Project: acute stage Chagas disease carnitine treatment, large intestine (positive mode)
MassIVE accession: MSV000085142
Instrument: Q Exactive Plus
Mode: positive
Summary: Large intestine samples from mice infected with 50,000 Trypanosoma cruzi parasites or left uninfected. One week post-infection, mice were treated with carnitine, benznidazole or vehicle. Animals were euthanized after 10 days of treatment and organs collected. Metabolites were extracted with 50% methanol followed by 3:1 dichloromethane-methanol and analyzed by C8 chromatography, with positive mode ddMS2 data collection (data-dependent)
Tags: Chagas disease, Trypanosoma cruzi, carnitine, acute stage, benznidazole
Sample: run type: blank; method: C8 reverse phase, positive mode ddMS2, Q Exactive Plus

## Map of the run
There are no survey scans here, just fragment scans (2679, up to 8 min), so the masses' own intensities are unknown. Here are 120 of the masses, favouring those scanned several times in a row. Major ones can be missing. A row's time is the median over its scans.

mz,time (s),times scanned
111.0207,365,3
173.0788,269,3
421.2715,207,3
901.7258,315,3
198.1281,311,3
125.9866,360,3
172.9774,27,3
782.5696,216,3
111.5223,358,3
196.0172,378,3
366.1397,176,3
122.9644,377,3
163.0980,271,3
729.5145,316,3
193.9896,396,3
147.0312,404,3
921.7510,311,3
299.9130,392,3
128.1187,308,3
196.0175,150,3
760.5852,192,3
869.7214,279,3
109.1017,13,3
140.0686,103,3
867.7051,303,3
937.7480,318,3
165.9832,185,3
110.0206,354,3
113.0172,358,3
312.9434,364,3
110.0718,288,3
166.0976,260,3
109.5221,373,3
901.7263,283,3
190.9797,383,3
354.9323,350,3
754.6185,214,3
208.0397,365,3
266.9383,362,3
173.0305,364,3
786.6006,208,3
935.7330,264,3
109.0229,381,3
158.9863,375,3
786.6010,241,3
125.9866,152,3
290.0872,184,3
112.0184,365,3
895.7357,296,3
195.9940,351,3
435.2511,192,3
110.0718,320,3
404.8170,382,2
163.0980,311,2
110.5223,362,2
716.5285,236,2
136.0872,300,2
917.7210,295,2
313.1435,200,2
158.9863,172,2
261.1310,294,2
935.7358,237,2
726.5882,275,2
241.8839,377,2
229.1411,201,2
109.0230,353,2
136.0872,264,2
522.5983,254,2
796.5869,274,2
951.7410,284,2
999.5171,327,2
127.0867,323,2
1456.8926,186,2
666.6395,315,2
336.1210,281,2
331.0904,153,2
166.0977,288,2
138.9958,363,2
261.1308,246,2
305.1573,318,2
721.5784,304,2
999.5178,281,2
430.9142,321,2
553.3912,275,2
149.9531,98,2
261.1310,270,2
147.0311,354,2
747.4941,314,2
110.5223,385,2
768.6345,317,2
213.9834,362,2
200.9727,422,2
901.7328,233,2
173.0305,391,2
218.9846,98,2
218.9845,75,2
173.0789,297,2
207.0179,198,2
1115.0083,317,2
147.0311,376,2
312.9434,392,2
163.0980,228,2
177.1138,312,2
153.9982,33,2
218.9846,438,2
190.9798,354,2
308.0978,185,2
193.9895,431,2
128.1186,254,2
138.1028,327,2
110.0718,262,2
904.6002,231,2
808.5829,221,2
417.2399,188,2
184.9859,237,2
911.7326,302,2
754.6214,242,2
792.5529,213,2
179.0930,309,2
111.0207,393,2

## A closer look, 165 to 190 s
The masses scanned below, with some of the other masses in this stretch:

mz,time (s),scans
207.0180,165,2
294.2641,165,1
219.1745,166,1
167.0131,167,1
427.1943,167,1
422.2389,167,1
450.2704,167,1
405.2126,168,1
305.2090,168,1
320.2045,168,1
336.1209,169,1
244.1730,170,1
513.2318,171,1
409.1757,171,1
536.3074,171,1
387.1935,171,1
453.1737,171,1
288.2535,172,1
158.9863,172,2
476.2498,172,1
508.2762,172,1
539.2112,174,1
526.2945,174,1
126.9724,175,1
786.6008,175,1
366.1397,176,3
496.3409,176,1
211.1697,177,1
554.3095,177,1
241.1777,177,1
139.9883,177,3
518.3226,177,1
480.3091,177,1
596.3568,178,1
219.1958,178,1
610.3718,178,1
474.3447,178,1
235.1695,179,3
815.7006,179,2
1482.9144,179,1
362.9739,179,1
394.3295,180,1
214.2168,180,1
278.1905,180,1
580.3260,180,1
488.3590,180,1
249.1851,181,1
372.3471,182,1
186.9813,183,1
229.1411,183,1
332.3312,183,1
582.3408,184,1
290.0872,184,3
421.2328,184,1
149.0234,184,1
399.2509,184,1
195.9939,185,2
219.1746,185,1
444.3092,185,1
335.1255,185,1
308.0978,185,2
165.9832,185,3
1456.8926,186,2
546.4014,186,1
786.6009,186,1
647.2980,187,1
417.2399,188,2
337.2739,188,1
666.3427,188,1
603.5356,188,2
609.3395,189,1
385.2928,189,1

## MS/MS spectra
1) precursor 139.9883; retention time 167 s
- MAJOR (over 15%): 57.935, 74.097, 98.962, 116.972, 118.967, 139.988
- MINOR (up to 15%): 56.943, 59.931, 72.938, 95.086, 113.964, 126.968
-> Reads as inorganic or metal-containing ion.

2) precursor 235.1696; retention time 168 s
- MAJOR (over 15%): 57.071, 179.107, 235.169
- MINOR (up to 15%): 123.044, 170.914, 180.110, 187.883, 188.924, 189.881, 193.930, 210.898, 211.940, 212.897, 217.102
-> Fragment formulas: 179.107 C11H15O2+, 123.044 C7H7O2+, 57.071 C4H9+. C15H23O2+; most likely C15H22O2 as [M+H]+. No structure assigned.
Ranked candidates for C15H22O2 [M+H]+: 3,5-Ditert-butyl-4-hydroxybenzaldehyde, CC(C)(C)c1cc(C=O)cc(C(C)(C)C)c1O 0.09; 3,5-Di-tert-butylsalicylaldehyde, CC(C)(C)c1cc(C=O)c(O)c(C(C)(C)C)c1 0.09; 3,5-Di-tert-butylbenzoic acid, CC(C)(C)c1cc(C(=O)O)cc(C(C)(C)C)c1 0.04; something else 0.78

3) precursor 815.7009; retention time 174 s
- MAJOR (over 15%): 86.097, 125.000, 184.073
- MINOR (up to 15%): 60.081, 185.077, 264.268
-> Assigned ions: 184.073 C5H15NO4P+, 125.000 C2H6O4P+, 86.097 C5H12N+, 60.081 C3H10N+. [M+H]+ of SM 42:1;O2, C47H95N2O6P (rule-based lipid annotation).

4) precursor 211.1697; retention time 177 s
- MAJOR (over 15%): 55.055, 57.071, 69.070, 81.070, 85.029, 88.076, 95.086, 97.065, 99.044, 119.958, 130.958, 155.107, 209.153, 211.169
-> Fragment formulas: 97.065 C6H9O+, 95.086 C7H11+, 81.070 C6H9+, 57.071 C4H9+. C13H23O2+; most likely C13H22O2 as [M+H]+. No structure assigned.
Ranked candidates for C13H22O2 [M+H]+: 1,5-Dimethyl-1-vinylhex-4-enyl propionate, C=CC(C)(CCC=C(C)C)OC(=O)CC 0.17; 2-[(6S)-6-methyloctyl]-2H-uran-5-one, CCC(C)CCCCCC1C=CC(=O)O1 0.06; something else 0.77

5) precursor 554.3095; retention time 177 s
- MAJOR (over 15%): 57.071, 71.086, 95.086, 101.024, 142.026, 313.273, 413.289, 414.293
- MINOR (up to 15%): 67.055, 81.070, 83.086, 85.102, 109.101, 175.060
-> Neutral losses: C2H8NO4P to 413.289. Peaks explained: 413.289 C23H41O6+, 142.026 C2H9NO4P+. Probably PE 20:1;O2, C25H48NO10P, as [M+H]+.

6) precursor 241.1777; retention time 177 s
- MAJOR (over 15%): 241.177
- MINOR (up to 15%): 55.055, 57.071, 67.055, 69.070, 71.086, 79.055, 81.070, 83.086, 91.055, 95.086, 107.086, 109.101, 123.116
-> Fragments: 81.070 C6H9+, 57.071 C4H9+. C12H26NaO3+; most likely C12H26O3 as [M+Na]+. No structure assigned.

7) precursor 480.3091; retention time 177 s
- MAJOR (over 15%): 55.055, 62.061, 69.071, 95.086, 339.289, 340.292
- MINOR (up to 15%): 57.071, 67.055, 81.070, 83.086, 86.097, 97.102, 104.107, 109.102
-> Peaks explained: 69.071 C5H9+, 62.061 C2H8NO+. Ion formula C23H47NO7P+; adduct and structure open. Class: Glycerophospholipids.

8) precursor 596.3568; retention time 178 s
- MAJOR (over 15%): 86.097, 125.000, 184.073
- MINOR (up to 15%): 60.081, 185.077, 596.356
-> Fragment formulas: 184.073 C5H15NO4P+, 125.000 C2H6O4P+, 86.097 C5H12N+, 60.081 C3H10N+. Probably PC 20:1;O2, C28H54NO10P, as [M+H]+.

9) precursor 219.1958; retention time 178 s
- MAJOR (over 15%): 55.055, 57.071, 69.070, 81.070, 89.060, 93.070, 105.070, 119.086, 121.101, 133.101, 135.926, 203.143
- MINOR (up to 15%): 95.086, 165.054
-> Elutes with scan 6, and together they fit one molecule, C12H26O3, as [M+Na]+ there and [M+H]+ here. So this ion is probably C12H27O3+.
Ranked candidates for C12H26O3 [M+H]+: 1-[2-(2-butoxyethoxy)ethoxy]butane, CCCCOCCOCCOCCCC 0.48; something else 0.52

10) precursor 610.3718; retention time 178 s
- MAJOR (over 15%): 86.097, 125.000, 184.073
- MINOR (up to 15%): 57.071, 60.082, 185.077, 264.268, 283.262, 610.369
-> Assigned ions: 184.073 C5H15NO4P+, 125.000 C2H6O4P+, 86.097 C5H12N+. A weak lead: PC 21:1;O2, C29H56NO10P, [M+H]+.

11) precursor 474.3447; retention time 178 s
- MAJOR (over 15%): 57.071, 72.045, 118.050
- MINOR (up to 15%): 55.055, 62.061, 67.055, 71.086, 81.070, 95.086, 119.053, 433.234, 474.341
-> Small ions: 118.050 C4H8NO3+, 95.086 C7H11+, 81.070 C6H9+, 72.045 C3H6NO+, 57.071 C4H9+. Formula candidates: C25H48NO7+, score 0.13. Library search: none.

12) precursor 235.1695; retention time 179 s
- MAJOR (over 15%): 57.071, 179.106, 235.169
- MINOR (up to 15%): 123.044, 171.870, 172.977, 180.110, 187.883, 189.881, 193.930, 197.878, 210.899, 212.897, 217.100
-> Assigned product ions: 179.106 C11H15O2+, 123.044 C7H7O2+, 57.071 C4H9+. C15H23O2+; most likely C15H22O2 as [M+H]+. No structure assigned.
Ranked candidates for C15H22O2 [M+H]+: 3,5-Ditert-butyl-4-hydroxybenzaldehyde, CC(C)(C)c1cc(C=O)cc(C(C)(C)C)c1O 0.09; 3,5-Di-tert-butylsalicylaldehyde, CC(C)(C)c1cc(C=O)c(O)c(C(C)(C)C)c1 0.09; 3,5-Di-tert-butylbenzoic acid, CC(C)(C)c1cc(C(=O)O)cc(C(C)(C)C)c1 0.04; something else 0.78

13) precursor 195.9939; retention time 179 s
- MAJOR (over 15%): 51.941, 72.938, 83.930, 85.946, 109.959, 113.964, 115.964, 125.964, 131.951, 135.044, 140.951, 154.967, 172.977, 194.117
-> Reads as inorganic or metal-containing ion.

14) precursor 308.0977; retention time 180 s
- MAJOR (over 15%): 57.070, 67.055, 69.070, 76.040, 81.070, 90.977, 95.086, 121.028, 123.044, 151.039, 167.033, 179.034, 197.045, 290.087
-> Neutral losses: H2O to 290.087. Peaks explained: 290.087 C11H16NO8+, 197.045 C9H9O5+, 121.028 C7H5O2+. C11H18NO9+; most likely C11H17NO9 as [M+H]+. No structure assigned.
Ranked candidates: N-Glycolylneuraminic acid, O=C(CO)NC1C(O)CC(O)(C(=O)O)OC1C(O)C(O)CO as [M+H-H2O]+ 0.10; 2-Deoxy-2,3-didehydro-5-N-glycolyl-neuraminic acid, O=C(CO)NC1C(O)C=C(C(=O)O)OC1C(O)C(O)CO as [M+H]+ 0.08; O=C(CO)NC1C2CC(O)(C(=O)O)OC1C(O)C(CO)O2 as [M+H]+ 0.07; something else 0.75

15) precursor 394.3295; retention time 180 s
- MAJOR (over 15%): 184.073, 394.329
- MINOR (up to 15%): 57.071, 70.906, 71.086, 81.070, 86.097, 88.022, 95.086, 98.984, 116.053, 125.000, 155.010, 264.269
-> Small ions: 95.086 C7H11+, 86.097 C5H12N+, 81.070 C6H9+, 71.086 C5H11+, 57.071 C4H9+. No confident formula. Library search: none.

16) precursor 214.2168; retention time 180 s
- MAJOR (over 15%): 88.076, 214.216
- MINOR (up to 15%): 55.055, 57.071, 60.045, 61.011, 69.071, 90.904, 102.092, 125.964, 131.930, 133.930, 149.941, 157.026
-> Peaks explained: 102.092 C5H12NO+, 88.076 C4H10NO+, 69.071 C5H9+, 60.045 C2H6NO+, 57.071 C4H9+, 55.055 C4H7+. C13H28NO+; most likely C13H27NO as [M+H]+. No structure assigned.

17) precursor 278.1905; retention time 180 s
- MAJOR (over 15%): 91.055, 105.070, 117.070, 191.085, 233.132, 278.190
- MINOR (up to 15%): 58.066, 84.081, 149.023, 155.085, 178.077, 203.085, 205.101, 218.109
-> Assigned ions: 117.070 C9H9+, 105.070 C8H9+, 91.055 C7H7+. Ion formula C20H24N+; adduct and structure open. Class: Dibenzocycloheptenes.

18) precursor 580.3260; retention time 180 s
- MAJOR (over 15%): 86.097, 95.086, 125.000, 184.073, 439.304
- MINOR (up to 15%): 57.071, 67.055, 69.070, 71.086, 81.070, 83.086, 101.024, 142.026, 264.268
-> Assigned ions: 184.073 C5H15NO4P+, 125.000 C2H6O4P+, 95.086 C7H11+, 86.097 C5H12N+. Ion formula C27H51NO10P+; adduct and structure open. Class: Glycerophospholipids.

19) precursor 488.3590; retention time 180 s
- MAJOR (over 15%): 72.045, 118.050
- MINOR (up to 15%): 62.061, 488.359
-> Tentative composition C26H50NO7+. This scan alone may not settle the call.

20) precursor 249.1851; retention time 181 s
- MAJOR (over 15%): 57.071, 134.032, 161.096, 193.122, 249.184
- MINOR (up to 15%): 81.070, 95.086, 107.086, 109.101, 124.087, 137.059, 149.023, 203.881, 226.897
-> Neutral losses: C4H8 to 193.122. Fragment formulas: 193.122 C12H17O2+, 161.096 C11H13O+, 57.071 C4H9+. C16H25O2+; most likely C16H24O2 as [M+H]+. No structure assigned.
Ranked candidates for C16H24O2 [M+H]+: 3',5'-Bis(tert-butyl)-4'-hydroxyacetophenone, CC(=O)c1cc(C(C)(C)C)c(O)c(C(C)(C)C)c1 0.20; 1-(3,5-ditert-butyl-2-hydroxyphenyl)ethanone, CC(=O)c1cc(C(C)(C)C)cc(C(C)(C)C)c1O 0.05; something else 0.75

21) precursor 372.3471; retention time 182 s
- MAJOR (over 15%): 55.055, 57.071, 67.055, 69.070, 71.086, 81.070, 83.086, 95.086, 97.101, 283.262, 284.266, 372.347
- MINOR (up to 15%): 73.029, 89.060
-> Fragments: 95.086 C7H11+, 69.070 C5H9+, 57.071 C4H9+. Ion formula C22H46NO3+; adduct and structure open.

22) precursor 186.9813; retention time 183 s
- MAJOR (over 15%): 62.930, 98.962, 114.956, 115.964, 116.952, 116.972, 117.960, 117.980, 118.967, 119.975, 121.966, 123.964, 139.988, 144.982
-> Reads as inorganic or metal-containing ion.

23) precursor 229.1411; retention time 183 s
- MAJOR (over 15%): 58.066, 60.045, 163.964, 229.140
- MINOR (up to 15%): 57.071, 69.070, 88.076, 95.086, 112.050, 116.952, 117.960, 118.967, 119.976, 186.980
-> Tentative composition C10H22NaO4+. This ion alone may not settle the call.

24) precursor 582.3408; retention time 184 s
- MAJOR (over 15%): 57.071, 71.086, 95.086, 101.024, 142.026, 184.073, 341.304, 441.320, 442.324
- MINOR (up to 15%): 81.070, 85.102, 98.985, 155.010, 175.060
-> Peaks explained: 441.320 C25H45O6+, 142.026 C2H9NO4P+, 101.024 C4H5O3+, 57.071 C4H9+. Ion formula C27H53NO10P+; adduct and structure open.

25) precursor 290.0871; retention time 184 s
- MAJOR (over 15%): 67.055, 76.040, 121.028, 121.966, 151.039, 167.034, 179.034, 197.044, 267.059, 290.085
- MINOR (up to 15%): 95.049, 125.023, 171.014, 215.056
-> Appears at about the same time as scan 14, and the two masses fit one molecule, C11H17NO9, as [M+H]+ there and [M+H-H2O]+ here. So this ion is probably C11H16NO8+.

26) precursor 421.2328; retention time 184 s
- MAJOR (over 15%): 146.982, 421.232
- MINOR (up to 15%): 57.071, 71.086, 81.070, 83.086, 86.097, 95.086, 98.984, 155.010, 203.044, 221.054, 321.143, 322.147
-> Fragments: 321.143 C12H27NaO6P+, 221.054 C6H15NaO5P+, 146.982 C2H5NaO4P+, 57.071 C4H9+. [M+Na]+ of C18H39O7P, probably Tri(butoxyethyl)phosphate, CCCCOCCOP(=O)(OCCOCCCC)OCCOCCCC.
Ranked candidates for C18H39O7P [M+Na]+: Tri(butoxyethyl)phosphate, CCCCOCCOP(=O)(OCCOCCCC)OCCOCCCC 0.82; tris[2-(2-methylpropoxy)ethyl] phosphate, CC(C)COCCOP(=O)(OCCOCC(C)C)OCCOCC(C)C 0.03; something else 0.15

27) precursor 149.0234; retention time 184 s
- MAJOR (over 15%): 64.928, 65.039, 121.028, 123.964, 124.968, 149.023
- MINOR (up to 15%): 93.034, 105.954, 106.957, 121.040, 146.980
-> Neutral losses: CO to 121.028. Fragments: 121.028 C7H5O2+, 93.034 C6H5O+, 65.039 C5H5+. Ion formula C8H5O3+; adduct and structure open.

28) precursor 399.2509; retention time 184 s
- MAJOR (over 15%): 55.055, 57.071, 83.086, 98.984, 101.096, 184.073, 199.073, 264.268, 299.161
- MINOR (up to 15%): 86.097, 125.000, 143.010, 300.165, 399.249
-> Elutes with scan 26, and the two masses fit one molecule, C18H39O7P, as [M+Na]+ there and [M+H]+ here. From this scan alone: Small ions: 101.096 C6H13O+, 86.097 C5H12N+, 83.086 C6H11+, 57.071 C4H9+, 55.055 C4H7+. No confident formula. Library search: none.

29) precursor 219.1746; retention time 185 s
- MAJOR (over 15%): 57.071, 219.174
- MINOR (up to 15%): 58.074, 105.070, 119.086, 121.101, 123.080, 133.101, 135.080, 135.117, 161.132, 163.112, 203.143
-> Neutral losses: C4H8 to 163.112. Fragments: 203.143 C14H19O+, 163.112 C11H15O+, 57.071 C4H9+. Tentatively 3,5-Di-tert-butyl-4-hydroxybenzyl alcohol, CC(C)(C)c1cc(CO)cc(C(C)(C)C)c1O (C15H24O2, [M+H-H2O]+). Class: Benzene and substituted derivatives.
Ranked candidates: 3,5-Di-tert-butyl-4-hydroxybenzyl alcohol, CC(C)(C)c1cc(CO)cc(C(C)(C)C)c1O as [M+H-H2O]+ 0.52; C=C1C=C(C(C)(C)C)C(=O)C(C(C)(C)C)=C1 as [M+H]+ 0.05; something else 0.43

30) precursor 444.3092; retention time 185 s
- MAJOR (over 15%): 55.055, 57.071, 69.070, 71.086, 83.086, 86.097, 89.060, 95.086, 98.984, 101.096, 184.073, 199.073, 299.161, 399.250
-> Peaks explained: 199.073 C6H16O5P+, 184.073 C5H15NO4P+, 98.984 H4O4P+, 89.060 C4H9O2+, 57.071 C4H9+, 55.055 C4H7+. Tentative composition C20H47NO7P+.

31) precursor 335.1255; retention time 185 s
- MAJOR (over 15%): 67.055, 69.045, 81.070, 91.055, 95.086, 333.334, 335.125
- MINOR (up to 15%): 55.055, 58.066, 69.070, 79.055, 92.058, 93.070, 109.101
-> Ion formula C19H20NaO4+; adduct and structure open. This ion alone may not settle the call.

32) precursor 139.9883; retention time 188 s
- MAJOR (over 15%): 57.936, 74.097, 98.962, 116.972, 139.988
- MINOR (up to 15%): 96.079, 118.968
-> Reads as inorganic or metal-containing ion.

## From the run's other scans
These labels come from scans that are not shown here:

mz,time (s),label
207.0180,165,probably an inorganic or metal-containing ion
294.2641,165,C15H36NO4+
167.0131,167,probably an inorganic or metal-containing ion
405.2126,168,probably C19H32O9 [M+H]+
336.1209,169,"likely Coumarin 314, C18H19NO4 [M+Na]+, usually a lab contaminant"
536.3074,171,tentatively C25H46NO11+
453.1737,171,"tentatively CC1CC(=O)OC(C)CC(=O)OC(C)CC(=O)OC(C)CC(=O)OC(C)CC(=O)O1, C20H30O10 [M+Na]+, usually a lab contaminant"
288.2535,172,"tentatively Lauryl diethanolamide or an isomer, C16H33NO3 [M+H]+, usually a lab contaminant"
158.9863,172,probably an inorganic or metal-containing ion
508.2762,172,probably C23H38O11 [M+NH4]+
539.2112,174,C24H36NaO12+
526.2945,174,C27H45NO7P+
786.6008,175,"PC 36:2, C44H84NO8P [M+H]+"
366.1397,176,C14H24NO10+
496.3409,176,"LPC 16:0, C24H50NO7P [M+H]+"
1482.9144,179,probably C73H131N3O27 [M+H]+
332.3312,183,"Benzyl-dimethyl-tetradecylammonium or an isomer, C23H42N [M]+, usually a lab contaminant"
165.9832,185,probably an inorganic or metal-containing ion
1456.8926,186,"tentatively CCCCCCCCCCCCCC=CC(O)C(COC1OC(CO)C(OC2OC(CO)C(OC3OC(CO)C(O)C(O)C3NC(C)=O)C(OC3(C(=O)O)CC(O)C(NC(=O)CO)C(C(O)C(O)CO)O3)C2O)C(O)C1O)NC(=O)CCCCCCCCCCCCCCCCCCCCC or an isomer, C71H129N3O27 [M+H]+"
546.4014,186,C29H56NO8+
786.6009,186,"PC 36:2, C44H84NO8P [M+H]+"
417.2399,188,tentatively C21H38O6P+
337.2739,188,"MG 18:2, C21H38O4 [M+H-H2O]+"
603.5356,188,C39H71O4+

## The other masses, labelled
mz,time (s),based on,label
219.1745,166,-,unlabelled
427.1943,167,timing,probably [M+Na]+ of the molecule that gives 405.2126 (C19H32O9)
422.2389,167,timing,probably [M+NH4]+ of the molecule that gives 405.2126 (C19H32O9)
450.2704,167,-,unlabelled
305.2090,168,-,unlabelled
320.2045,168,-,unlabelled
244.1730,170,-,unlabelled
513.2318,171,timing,probably [M+Na]+ of the molecule that gives 508.2762 (C23H38O11)
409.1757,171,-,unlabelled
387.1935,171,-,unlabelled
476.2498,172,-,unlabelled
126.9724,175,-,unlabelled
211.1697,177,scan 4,probably C13H22O2 [M+H]+
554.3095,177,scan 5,"likely PE 20:1;O2, C25H48NO10P [M+H]+"
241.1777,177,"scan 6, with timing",probably [M+Na]+ of the molecule that gives 219.1958 (C12H26O3)
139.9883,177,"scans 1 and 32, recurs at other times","probably an inorganic or metal-containing ion (perhaps background, or a peak's tail)"
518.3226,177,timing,probably [M+Na]+ of the molecule that gives 496.3409 (LPC 16:0)
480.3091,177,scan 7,C23H47NO7P+
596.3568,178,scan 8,"likely PC 20:1;O2, C28H54NO10P [M+H]+"
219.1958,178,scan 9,probably C12H26O3 [M+H]+
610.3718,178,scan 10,"tentatively PC 21:1;O2, C29H56NO10P [M+H]+"
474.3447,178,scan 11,unlabelled
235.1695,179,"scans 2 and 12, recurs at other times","probably C15H22O2 [M+H]+ (perhaps background, or a peak's tail)"
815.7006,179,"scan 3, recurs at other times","SM 42:1;O2, C47H95N2O6P [M+H]+ (perhaps background, or a peak's tail)"
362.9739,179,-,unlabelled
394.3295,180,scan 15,unlabelled
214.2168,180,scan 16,probably C13H27NO [M+H]+
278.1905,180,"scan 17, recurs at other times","C20H24N+ (perhaps background, or a peak's tail)"
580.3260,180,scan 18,C27H51NO10P+
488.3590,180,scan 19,tentatively C26H50NO7+
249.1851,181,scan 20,probably C16H24O2 [M+H]+
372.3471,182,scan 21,C22H46NO3+
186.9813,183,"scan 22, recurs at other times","probably an inorganic or metal-containing ion (perhaps background, or a peak's tail)"
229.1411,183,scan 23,tentatively C10H22NaO4+
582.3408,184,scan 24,C27H53NO10P+
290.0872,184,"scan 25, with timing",probably [M+H-H2O]+ of the molecule that gives 308.0978 (C11H17NO9)
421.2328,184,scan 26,"likely Tri(butoxyethyl)phosphate, C18H39O7P [M+Na]+, usually a lab contaminant"
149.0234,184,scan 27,probably C8H5O3+
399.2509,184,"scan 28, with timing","probably [M+H]+ of the molecule that gives 421.2328 (likely Tri(butoxyethyl)phosphate), usually a lab contaminant"
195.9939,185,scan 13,probably an inorganic or metal-containing ion
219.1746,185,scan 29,"tentatively 3,5-Di-tert-butyl-4-hydroxybenzyl alcohol, C15H24O2 [M+H-H2O]+, usually a lab contaminant"
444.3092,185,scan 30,tentatively C20H47NO7P+
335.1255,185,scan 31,probably C19H20NaO4+
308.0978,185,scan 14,probably C11H17NO9 [M+H]+
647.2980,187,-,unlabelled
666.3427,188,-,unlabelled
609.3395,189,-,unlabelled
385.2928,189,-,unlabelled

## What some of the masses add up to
- At 168 s, 3 masses probably come from one molecule, C19H32O9: 405.2126 [M+H]+, 427.1943 [M+Na]+ and 422.2389 [M+NH4]+.
- At 172 s, 2 masses probably come from one molecule, C23H38O11: 508.2762 [M+NH4]+ and 513.2318 [M+Na]+.
- At 176 s, 2 masses probably come from one molecule, LPC 16:0 (C24H50NO7P): 496.3409 [M+H]+ and 518.3226 [M+Na]+.
- At 178 s, 2 masses probably come from one molecule, C12H26O3: 219.1958 [M+H]+ and 241.1777 [M+Na]+.
- At 184 s, 2 masses probably come from one molecule, likely Tri(butoxyethyl)phosphate (C18H39O7P), usually a lab contaminant: 421.2328 [M+Na]+ and 399.2509 [M+H]+.
- At 185 s, 2 masses probably come from one molecule, C11H17NO9: 308.0978 [M+H]+ and 290.0872 [M+H-H2O]+.